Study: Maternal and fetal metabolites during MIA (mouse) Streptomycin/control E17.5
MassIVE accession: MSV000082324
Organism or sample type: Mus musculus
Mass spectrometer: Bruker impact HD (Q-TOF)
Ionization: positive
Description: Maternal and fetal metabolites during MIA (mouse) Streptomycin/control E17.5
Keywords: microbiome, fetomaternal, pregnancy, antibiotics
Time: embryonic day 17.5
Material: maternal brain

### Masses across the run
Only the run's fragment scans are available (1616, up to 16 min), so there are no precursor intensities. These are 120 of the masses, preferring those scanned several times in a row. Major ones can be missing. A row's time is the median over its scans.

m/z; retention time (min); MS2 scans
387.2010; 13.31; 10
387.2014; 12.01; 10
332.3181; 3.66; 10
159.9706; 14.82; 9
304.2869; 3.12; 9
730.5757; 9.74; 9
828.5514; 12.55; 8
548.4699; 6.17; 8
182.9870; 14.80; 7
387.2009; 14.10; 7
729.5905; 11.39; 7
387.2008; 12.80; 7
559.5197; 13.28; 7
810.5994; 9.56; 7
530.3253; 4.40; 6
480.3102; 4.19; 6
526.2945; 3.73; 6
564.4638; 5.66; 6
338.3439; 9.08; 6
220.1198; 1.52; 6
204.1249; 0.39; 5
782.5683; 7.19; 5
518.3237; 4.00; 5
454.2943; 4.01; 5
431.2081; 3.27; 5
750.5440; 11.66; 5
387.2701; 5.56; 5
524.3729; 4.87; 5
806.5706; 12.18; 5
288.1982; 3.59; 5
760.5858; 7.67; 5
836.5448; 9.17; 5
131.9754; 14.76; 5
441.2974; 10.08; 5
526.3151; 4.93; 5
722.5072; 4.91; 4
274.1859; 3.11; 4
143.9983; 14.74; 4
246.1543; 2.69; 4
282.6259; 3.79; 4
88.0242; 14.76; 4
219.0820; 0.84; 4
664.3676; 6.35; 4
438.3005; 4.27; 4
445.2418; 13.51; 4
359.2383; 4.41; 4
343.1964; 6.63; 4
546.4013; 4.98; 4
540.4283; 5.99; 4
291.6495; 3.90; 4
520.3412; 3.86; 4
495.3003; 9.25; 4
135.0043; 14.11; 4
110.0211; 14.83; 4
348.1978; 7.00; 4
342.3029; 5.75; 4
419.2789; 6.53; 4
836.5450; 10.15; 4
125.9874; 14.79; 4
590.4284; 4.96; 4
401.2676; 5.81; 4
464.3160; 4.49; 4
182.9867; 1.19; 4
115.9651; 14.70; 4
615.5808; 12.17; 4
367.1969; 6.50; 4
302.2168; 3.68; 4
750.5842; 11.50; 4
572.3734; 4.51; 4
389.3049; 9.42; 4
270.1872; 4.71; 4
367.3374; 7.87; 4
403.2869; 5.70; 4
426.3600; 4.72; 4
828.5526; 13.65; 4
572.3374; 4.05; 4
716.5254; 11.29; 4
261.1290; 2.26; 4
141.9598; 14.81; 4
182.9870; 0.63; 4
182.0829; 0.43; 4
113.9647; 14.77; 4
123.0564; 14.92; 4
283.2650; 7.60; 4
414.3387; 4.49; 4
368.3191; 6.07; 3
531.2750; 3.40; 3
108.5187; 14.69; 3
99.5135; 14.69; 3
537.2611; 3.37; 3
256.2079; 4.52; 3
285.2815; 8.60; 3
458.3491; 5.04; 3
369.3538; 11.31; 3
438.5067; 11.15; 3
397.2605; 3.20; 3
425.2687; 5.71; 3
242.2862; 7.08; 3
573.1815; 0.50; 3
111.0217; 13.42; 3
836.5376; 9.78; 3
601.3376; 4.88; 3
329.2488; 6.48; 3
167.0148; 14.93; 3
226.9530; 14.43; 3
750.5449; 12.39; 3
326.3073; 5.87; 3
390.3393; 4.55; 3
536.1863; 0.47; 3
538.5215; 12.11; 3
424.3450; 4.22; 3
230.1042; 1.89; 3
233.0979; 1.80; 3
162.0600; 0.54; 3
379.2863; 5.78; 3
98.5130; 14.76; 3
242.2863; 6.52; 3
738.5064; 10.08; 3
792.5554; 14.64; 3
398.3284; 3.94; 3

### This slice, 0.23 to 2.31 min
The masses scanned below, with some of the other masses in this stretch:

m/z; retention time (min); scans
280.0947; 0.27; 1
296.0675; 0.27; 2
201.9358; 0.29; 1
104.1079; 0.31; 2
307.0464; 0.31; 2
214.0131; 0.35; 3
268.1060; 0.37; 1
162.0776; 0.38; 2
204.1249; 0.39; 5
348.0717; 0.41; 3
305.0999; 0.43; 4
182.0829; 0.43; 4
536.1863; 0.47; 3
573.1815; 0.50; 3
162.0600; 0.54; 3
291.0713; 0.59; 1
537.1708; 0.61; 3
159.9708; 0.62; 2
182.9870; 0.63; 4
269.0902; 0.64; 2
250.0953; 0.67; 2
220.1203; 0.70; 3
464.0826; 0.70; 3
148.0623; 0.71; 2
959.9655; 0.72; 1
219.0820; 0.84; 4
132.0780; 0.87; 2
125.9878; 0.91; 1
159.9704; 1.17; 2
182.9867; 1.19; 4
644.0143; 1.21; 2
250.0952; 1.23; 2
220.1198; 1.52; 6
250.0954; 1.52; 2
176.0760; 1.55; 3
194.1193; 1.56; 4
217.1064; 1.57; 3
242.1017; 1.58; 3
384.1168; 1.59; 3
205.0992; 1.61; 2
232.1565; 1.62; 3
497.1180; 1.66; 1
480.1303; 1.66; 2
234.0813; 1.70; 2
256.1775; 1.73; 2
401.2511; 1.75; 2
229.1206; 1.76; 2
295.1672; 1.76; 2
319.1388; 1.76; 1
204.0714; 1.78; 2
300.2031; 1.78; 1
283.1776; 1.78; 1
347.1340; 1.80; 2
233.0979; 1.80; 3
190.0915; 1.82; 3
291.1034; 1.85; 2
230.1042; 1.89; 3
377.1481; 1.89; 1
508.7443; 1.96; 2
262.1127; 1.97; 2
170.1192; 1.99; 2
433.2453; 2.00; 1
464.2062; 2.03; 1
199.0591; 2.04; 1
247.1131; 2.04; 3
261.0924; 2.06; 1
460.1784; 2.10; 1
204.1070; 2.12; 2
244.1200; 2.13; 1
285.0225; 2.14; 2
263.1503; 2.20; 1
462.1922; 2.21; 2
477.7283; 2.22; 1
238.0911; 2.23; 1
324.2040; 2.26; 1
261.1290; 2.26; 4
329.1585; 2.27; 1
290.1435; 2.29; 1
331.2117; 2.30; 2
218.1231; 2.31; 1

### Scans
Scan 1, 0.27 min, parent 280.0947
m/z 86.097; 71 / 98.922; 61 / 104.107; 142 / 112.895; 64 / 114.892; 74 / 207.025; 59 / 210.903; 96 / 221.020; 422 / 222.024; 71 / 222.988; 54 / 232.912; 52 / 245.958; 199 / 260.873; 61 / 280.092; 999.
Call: [M+Na]+ of C8H20NO6P; a weak lead is Glycero-3-phosphocholine, C[N+](C)(C)CCOP(=O)([O-])OCC(O)CO or something close to it.

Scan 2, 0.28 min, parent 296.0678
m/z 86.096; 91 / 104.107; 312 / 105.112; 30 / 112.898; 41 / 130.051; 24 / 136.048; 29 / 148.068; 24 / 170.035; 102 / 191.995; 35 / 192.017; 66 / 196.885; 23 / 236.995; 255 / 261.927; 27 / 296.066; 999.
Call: Comes out with scan 1, and the two masses fit one molecule, C8H20NO6P, as [M+Na]+ there and [M+K]+ here. [M+K]+ of C8H20NO6P, probably Glycero-3-phosphocholine, C[N+](C)(C)CCOP(=O)([O-])OCC(O)CO. This scan alone may not settle the call. Estimated probability 0.89.
Candidates for C8H20NO6P [M+K]+, with the chance of each: 0.89 Glycero-3-phosphocholine, C[N+](C)(C)CCOP(=O)([O-])OCC(O)CO | 0.11 something else
Assigned peaks: m/z 296.066 precursor | m/z 236.995 C5H11KO6P+ from *CCOP(=O)([O-])OCC(O)CO | m/z 130.051 C5H8NO3+ | m/z 104.107 C5H14NO+ choline | m/z 86.096 C5H12N+

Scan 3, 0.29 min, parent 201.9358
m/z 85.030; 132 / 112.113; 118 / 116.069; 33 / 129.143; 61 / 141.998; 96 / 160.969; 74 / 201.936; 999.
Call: Not annotated.

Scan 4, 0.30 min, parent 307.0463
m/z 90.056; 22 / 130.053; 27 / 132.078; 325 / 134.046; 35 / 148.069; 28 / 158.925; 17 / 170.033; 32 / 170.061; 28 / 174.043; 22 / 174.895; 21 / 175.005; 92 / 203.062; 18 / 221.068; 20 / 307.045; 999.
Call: Mass differences fit C5H8O4 to 175.005. Small ions: 90.056 C3H8NO2+.

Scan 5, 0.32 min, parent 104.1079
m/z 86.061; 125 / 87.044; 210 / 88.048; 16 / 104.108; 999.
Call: Best ion formula, uncertain: C5H14NO+.

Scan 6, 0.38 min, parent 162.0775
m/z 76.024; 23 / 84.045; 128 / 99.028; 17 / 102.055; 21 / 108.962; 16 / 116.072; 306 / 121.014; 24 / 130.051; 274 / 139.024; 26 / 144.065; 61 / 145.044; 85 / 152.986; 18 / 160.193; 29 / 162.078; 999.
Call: C6H12NO4+; most likely C6H11NO4 as [M+H]+. No structure assigned. This scan alone may not settle the call. Estimated probability 0.90.
Candidates for C6H11NO4 [M+H]+, with the chance of each: 0.25 Glutamic acid gamma methyl ester, COC(=O)CCC(N)C(=O)O | 0.75 something else
Assigned peaks: m/z 162.078 precursor | m/z 130.051 C5H8NO3+ | m/z 116.072 C5H10NO2+ | m/z 102.055 C4H8NO2+ | m/z 84.045 C4H6NO+

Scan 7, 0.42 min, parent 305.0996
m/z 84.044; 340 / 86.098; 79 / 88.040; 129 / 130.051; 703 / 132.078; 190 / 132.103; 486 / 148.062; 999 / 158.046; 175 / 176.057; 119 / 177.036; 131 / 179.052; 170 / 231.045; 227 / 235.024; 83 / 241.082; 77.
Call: [M+H]+ of C11H16N2O8; probably spaglumic acid, CC(=O)NC(CC(=O)O)C(=O)NC(CCC(=O)O)C(=O)O or a near isomer. Estimated probability 0.71.
Candidates for C11H16N2O8 [M+H]+, with the chance of each: 0.22 spaglumic acid, CC(=O)NC(CC(=O)O)C(=O)NC(CCC(=O)O)C(=O)O | 0.13 CC(=O)NC(CC(=O)NC(CCC(=O)O)C(=O)O)C(=O)O | 0.04 CC(=O)OC(=O)C(N)CCC(=O)OC(=O)C(N)CC(=O)O | 0.61 something else
Assigned peaks: m/z 176.057 C6H10NO5+ | m/z 158.046 C6H8NO4+ | m/z 148.062 C5H10NO4+ | m/z 132.103 C6H14NO2+ | m/z 130.051 C5H8NO3+ | m/z 88.040 C3H6NO2+ | m/z 86.098 C5H12N+

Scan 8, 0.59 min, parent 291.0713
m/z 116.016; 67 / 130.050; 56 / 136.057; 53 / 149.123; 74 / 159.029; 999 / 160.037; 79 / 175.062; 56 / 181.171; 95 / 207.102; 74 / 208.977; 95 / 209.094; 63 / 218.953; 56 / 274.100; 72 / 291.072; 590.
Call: [M+Na]+ of C10H12N4O5, probably Inosine, O=c1nc[nH]c2c1ncn2C1OC(CO)C(O)C1O. This ion alone may not settle the call. Estimated probability 0.85.
Assigned peaks: m/z 291.072 precursor | m/z 159.029 C5H4N4NaO+

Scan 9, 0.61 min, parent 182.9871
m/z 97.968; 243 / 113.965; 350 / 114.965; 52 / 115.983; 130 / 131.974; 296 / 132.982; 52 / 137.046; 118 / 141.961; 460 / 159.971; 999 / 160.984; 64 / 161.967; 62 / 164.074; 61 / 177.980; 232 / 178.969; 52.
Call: Reads as inorganic or metal-containing ion. Estimated probability 0.80.

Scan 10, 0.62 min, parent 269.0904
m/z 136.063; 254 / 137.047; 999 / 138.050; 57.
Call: Appears at about the same time as scan 8, and the two masses fit one molecule, C10H12N4O5, as [M+Na]+ there and [M+H]+ here. [M+H]+ of C10H12N4O5: Inosine, O=c1nc[nH]c2c1ncn2C1OC(CO)C(O)C1O. Estimated probability 0.91.
Candidates for C10H12N4O5 [M+H]+, with the chance of each: 0.91 Inosine, O=c1nc[nH]c2c1ncn2C1OC(CO)C(O)C1O | 0.09 something else
Assigned peaks: m/z 137.047 C5H5N4O+ from *n1cnc2c(=O)nc[nH]c21 | m/z 136.063 C4H10NO4+

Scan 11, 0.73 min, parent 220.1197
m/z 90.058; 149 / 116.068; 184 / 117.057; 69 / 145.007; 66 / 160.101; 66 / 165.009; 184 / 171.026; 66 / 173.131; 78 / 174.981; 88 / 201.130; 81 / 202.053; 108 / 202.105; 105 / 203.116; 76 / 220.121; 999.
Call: Best ion formula, uncertain: C9H18NO5+. This scan alone may not settle the call.

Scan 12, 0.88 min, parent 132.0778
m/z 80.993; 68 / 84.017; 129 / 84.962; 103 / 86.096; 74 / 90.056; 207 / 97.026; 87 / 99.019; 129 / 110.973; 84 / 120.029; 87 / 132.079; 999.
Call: Tentatively Creatine, CN(CC(=O)O)C(=N)N (C4H9N3O2, [M+H]+).

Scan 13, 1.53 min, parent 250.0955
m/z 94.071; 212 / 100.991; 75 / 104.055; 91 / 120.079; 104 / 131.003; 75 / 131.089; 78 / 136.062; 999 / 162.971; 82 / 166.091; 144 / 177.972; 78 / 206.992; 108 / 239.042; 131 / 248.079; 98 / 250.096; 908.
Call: Best ion formula, uncertain: C10H12N5O3+. This scan alone may not settle the call. Estimated probability 0.84.
Candidates for C10H11N5O3 [M+H]+, with the chance of each: 0.07 Nc1ncnc2c1ncn2C1OC(CO)C=C1O | 0.04 Nc1ncnc2c1ncn2C1C=C(O)C(CO)O1 (in silico) | 0.89 something else
Assigned peaks: m/z 250.096 precursor | m/z 136.062 C5H6N5+

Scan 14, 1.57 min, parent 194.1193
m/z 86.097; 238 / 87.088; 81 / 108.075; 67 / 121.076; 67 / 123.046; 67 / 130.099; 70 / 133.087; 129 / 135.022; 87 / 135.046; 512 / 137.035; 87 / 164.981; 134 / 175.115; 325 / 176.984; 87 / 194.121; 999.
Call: Mass differences fit C3H9N to 135.046. Small ions: 86.097 C5H12N+.

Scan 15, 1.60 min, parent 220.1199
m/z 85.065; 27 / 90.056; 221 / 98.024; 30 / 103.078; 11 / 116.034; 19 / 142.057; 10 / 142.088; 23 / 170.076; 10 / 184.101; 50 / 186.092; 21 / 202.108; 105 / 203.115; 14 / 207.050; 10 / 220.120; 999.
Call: [M+H]+ of C9H17NO5: pantothenic acid, CC(C)(CO)C(O)C(=O)NCCC(=O)O. Estimated probability 0.90. Class: Organooxygen compounds.
Candidates for C9H17NO5 [M+H]+, with the chance of each: 0.90 pantothenic acid, CC(C)(CO)C(O)C(=O)NCCC(=O)O | 0.10 something else
Assigned peaks: m/z 220.120 precursor | m/z 202.108 C9H16NO4+ | m/z 142.088 C7H12NO2+ | m/z 116.034 C4H6NO3+ from *C(=O)NCCC(=O)O | m/z 98.024 C4H4NO2+ | m/z 90.056 C3H8NO2+ | m/z 85.065 C5H9O+

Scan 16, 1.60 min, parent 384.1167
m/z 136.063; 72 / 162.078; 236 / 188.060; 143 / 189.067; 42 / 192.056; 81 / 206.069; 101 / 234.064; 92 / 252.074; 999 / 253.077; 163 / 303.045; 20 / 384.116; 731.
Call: Level 2: S-N6-succinyladenosine | C14H17N5O8 | [M+H]+ | O=C(O)CC(Nc1ncnc2c1ncn2C1OC(CO)C(O)C1O)C(=O)O.
Assigned peaks: m/z 384.116 precursor | m/z 252.074 C9H10N5O4+ from *n1cnc2c(NC(CC(=O)O)C(=O)O)ncnc21

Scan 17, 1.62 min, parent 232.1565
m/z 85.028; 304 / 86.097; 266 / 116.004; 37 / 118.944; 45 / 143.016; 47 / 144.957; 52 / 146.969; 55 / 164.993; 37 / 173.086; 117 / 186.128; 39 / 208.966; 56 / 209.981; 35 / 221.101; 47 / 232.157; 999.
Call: The ion is C11H22NO4+. This scan alone may not settle the call.

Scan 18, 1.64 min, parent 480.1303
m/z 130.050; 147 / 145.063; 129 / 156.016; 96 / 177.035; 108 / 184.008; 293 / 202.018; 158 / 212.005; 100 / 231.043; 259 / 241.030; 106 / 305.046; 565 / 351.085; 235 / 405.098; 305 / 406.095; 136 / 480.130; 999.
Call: C17H26N3O11S+; most likely C17H25N3O11S as [M+H]+. No structure assigned. Estimated probability 0.92.
Assigned peaks: m/z 480.130 precursor | m/z 406.095 C14H20N3O9S+ | m/z 405.098 C15H21N2O9S+ | m/z 351.085 C15H15N2O8+ | m/z 305.046 C10H13N2O7S+ | m/z 231.043 C11H7N2O4+ | m/z 202.018 C7H8NO4S+ | m/z 184.008 C7H6NO3S+ | m/z 156.016 C2H6NO7+ | m/z 145.063 C5H9N2O3+ | m/z 130.050 C5H8NO3+

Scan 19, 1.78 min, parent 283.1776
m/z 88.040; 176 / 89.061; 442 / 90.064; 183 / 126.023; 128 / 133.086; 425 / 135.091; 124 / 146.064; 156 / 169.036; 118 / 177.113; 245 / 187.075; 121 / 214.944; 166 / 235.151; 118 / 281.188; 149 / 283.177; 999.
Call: Small ions: 89.061 C4H9O2+, 88.040 C3H6NO2+. Candidate ion formulas, none certain: C13H23N4O3+, score 0.10.

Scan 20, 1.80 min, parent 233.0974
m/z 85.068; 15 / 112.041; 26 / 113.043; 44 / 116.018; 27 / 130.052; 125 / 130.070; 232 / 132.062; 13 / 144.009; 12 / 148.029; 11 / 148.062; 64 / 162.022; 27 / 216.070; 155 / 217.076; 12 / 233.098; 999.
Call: C9H17N2O3S+; most likely C9H16N2O3S as [M+H]+. No structure assigned. Estimated probability 0.95.
Candidates for C9H16N2O3S [M+H]+, with the chance of each: 0.06 C=CCCSCC(N)C(=O)NCC(=O)O (in silico) | 0.04 CC1(C)CSCC(C(=O)NCC(=O)O)N1 (in silico) | 0.90 something else
Assigned peaks: m/z 233.098 precursor | m/z 216.070 C9H14NO3S+ | m/z 130.070 C6H12NS+ | m/z 130.052 C5H8NO3+ | m/z 116.018 C4H6NOS+ | m/z 113.043 C6H9S+ | m/z 112.041 C5H6NO2+

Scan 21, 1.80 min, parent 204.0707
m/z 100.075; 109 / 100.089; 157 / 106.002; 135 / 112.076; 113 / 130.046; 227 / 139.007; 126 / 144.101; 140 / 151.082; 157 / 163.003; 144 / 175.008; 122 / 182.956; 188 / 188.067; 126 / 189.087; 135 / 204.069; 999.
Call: Not annotated.

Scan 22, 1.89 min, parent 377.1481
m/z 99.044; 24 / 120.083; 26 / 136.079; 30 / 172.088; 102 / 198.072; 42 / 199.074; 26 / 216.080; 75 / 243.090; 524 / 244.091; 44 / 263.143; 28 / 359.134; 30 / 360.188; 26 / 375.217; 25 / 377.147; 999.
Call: Riboflavin, Cc1cc2nc3c(=O)[nH]c(=O)nc-3n(CC(O)C(O)C(O)CO)c2cc1C or a close isomer (C17H20N4O6, [M+H]+). Estimated probability 0.92. Class: Pteridines and derivatives.
Candidates for C17H20N4O6 [M+H]+, with the chance of each: 0.45 Riboflavin, Cc1cc2nc3c(=O)[nH]c(=O)nc-3n(CC(O)C(O)C(O)CO)c2cc1C | 0.55 something else
Assigned peaks: m/z 377.147 precursor | m/z 263.143 C14H19N2O3+ | m/z 199.074 C8H11N2O4+ | m/z 198.072 C4H12N3O6+ | m/z 172.088 C10H10N3+ | m/z 120.083 C8H10N+ | m/z 99.044 C5H7O2+

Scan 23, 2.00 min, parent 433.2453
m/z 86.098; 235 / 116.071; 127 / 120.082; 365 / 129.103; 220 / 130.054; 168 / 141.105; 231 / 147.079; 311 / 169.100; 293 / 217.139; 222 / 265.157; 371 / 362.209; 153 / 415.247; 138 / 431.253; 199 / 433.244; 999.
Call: Small ions: 120.082 C8H10N+, 116.071 C5H10NO2+, 86.098 C5H12N+.

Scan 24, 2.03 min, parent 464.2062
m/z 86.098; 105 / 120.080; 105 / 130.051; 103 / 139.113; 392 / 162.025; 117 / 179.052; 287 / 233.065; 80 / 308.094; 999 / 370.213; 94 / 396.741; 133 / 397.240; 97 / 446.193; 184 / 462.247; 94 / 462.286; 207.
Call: [M+H]+ of C19H33N3O8S; a weak lead is 4-hydroxynonenal glutathione, CCCCCC(O)C(CC=O)SCC(NC(=O)CCC(N)C(=O)O)C(=O)NCC(=O)O or something close to it. Estimated probability 0.58.
Assigned peaks: m/z 308.094 C10H18N3O6S+ | m/z 233.065 C13H13O2S+ | m/z 162.025 C5H8NO3S+ | m/z 139.113 C9H15O+ | m/z 130.051 C5H8NO3+ | m/z 86.098 C5H12N+

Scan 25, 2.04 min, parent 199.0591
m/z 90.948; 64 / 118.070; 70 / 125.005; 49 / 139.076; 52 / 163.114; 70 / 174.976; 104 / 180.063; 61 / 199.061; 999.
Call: The ion is C9H11O5+. This scan alone may not settle the call.

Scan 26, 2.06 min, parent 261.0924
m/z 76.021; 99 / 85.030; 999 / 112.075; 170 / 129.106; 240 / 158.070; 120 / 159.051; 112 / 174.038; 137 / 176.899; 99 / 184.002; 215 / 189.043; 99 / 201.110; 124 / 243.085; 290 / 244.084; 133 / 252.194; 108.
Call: Mass differences fit H2O to 243.085. Small ions: 85.030 C4H5O2+.

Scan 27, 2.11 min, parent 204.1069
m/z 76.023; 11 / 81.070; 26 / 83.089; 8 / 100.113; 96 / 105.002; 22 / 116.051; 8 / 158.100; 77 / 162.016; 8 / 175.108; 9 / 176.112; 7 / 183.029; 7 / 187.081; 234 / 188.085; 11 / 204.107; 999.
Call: C9H18NO2S+; most likely C9H17NO2S as [M+H]+. No structure assigned. Estimated probability 0.98.
Candidates for C9H17NO2S [M+H]+, with the chance of each: 0.25 2-pentyl-1,3-thiazolidine-4-carboxylic acid, CCCCCC1NC(C(=O)O)CS1 | 0.10 2-pentan-2-yl-1,3-thiazolidine-4-carboxylic acid, CCCC(C)C1NC(C(=O)O)CS1 | 0.06 CC(C)CCC1NC(C(=O)O)CS1 (in silico) | 0.59 something else
Assigned peaks: m/z 204.107 precursor | m/z 187.081 C9H15O2S+ | m/z 158.100 C8H16NS+ | m/z 105.002 C3H5O2S+ | m/z 100.113 C6H14N+ | m/z 81.070 C6H9+ | m/z 76.023 C2H6NS+

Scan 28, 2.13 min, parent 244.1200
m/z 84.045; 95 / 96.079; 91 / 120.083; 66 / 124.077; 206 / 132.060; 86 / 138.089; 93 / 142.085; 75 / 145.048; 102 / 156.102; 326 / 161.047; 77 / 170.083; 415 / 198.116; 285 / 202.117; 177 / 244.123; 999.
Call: Mass differences fit CH2O2 to 198.116. Small ions: 120.083 C8H10N+, 84.045 C4H6NO+.

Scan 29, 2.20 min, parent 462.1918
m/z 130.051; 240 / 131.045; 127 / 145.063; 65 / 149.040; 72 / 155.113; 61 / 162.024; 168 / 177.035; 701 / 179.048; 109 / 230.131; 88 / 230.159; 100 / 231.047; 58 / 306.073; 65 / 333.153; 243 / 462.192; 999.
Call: Best ion formula, uncertain: C19H32N3O8S+. Estimated probability 0.58.
Assigned peaks: m/z 462.192 precursor | m/z 333.153 C14H25N2O5S+ | m/z 230.159 C12H24NOS+ | m/z 230.131 C13H16N3O+ | m/z 179.048 C8H7N2O3+ | m/z 162.024 C5H8NO3S+ | m/z 145.063 C5H9N2O3+ | m/z 131.045 C4H7N2O3+ | m/z 130.051 C5H8NO3+

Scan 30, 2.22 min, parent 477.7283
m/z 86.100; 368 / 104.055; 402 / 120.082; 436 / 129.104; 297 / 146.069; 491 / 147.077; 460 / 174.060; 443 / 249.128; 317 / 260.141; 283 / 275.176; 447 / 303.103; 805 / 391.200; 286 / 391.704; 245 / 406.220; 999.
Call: Small ions: 120.082 C8H10N+.

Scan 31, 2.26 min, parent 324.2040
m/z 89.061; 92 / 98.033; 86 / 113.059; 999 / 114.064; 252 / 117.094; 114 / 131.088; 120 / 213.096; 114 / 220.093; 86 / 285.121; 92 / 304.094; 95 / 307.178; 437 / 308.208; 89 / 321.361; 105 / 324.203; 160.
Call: Mass differences fit NH3 to 307.178. Small ions: 131.088 C10H11+, 89.061 C4H9O2+. Candidate ion formulas, none certain: C14H30NO7+, score 0.18.

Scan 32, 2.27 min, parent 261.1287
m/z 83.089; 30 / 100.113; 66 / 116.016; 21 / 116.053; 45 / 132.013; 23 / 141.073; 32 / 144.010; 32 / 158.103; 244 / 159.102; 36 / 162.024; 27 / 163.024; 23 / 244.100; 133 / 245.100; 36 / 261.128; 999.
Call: C11H21N2O3S+; most likely C11H20N2O3S as [M+H]+. No structure assigned.

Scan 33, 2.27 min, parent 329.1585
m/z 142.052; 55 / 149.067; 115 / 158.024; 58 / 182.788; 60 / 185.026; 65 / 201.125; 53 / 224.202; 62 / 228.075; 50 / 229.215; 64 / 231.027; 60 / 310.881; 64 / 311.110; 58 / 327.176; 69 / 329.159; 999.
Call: No confident match or formula.

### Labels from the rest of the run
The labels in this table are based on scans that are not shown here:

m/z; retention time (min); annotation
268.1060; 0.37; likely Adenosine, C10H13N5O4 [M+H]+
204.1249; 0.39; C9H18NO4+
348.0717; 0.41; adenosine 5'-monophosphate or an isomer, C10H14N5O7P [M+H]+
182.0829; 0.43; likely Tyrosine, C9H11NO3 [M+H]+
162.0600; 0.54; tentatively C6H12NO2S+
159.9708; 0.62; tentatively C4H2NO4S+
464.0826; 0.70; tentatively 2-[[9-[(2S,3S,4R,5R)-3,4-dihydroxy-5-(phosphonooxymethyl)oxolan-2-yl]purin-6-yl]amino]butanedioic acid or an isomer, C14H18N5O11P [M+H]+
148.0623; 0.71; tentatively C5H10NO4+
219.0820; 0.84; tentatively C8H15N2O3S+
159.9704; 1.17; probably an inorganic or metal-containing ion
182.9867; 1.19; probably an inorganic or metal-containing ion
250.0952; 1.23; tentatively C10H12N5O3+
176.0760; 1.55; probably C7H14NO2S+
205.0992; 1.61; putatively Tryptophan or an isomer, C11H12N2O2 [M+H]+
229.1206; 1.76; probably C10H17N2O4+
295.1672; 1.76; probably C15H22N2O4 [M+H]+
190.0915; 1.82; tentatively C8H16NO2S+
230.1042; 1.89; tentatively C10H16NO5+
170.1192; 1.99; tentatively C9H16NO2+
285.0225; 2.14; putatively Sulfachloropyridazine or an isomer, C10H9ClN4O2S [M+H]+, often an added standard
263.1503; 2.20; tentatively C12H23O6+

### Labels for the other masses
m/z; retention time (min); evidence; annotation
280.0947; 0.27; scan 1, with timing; probably [M+Na]+ of the molecule that gives 296.0675 (likely Glycero-3-phosphocholine)
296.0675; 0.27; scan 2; likely Glycero-3-phosphocholine, C8H20NO6P [M+K]+
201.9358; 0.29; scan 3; unknown
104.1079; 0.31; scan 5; tentatively C5H14NO+
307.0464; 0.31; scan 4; unknown
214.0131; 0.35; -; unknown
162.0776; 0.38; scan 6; probably C6H11NO4 [M+H]+
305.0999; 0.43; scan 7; likely spaglumic acid or an isomer, C11H16N2O8 [M+H]+
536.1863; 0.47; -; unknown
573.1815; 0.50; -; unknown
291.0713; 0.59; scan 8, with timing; probably [M+Na]+ of the molecule that gives 269.0902 (Inosine)
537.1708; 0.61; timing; probably [2M+H]+ of the molecule that gives 269.0902 (Inosine)
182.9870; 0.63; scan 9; probably an inorganic or metal-containing ion
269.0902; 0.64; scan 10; Inosine, C10H12N4O5 [M+H]+
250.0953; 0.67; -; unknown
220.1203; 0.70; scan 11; tentatively C9H18NO5+
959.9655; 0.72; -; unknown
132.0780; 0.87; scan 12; tentatively Creatine, C4H9N3O2 [M+H]+
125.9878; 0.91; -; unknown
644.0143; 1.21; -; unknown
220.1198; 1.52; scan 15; pantothenic acid, C9H17NO5 [M+H]+
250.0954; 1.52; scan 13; tentatively C10H12N5O3+
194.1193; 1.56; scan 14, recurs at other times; unknown (perhaps background, or a peak's tail)
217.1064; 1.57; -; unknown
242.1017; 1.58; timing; probably [M+Na]+ of the molecule that gives 220.1198 (pantothenic acid)
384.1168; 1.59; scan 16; putatively S-N6-succinyladenosine, C14H17N5O8 [M+H]+
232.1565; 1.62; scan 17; probably C11H22NO4+
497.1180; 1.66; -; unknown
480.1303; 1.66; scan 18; probably C17H25N3O11S [M+H]+
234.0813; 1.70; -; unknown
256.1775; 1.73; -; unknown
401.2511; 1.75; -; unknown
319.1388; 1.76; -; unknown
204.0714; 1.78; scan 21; unknown
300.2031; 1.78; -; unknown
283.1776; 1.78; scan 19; unknown
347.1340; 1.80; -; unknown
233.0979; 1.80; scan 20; probably C9H16N2O3S [M+H]+
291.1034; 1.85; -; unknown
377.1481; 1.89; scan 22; Riboflavin or an isomer, C17H20N4O6 [M+H]+
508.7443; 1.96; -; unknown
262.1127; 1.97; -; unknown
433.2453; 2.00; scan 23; unknown
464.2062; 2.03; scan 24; tentatively 4-hydroxynonenal glutathione or an isomer, C19H33N3O8S [M+H]+
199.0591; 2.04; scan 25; probably C9H11O5+
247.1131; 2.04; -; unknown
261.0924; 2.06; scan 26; unknown
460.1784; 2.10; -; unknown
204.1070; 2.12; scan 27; probably C9H17NO2S [M+H]+
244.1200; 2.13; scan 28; unknown
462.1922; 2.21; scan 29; tentatively C19H32N3O8S+
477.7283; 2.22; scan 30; unknown
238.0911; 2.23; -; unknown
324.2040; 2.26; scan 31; unknown
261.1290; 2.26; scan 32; probably C11H20N2O3S [M+H]+
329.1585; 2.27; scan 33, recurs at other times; unknown (perhaps background, or a peak's tail)
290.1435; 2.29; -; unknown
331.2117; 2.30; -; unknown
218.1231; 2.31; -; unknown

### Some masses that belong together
- At 0.27 min, 2 masses probably come from one molecule, likely Glycero-3-phosphocholine (C8H20NO6P): 296.0675 [M+K]+ and 280.0947 [M+Na]+.
- At 0.64 min, 3 masses probably come from one molecule, Inosine (C10H12N4O5): 269.0902 [M+H]+, 291.0713 [M+Na]+ and 537.1708 [2M+H]+.
- At 1.52 min, 2 masses probably come from one molecule, pantothenic acid (C9H17NO5): 220.1198 [M+H]+ and 242.1017 [M+Na]+.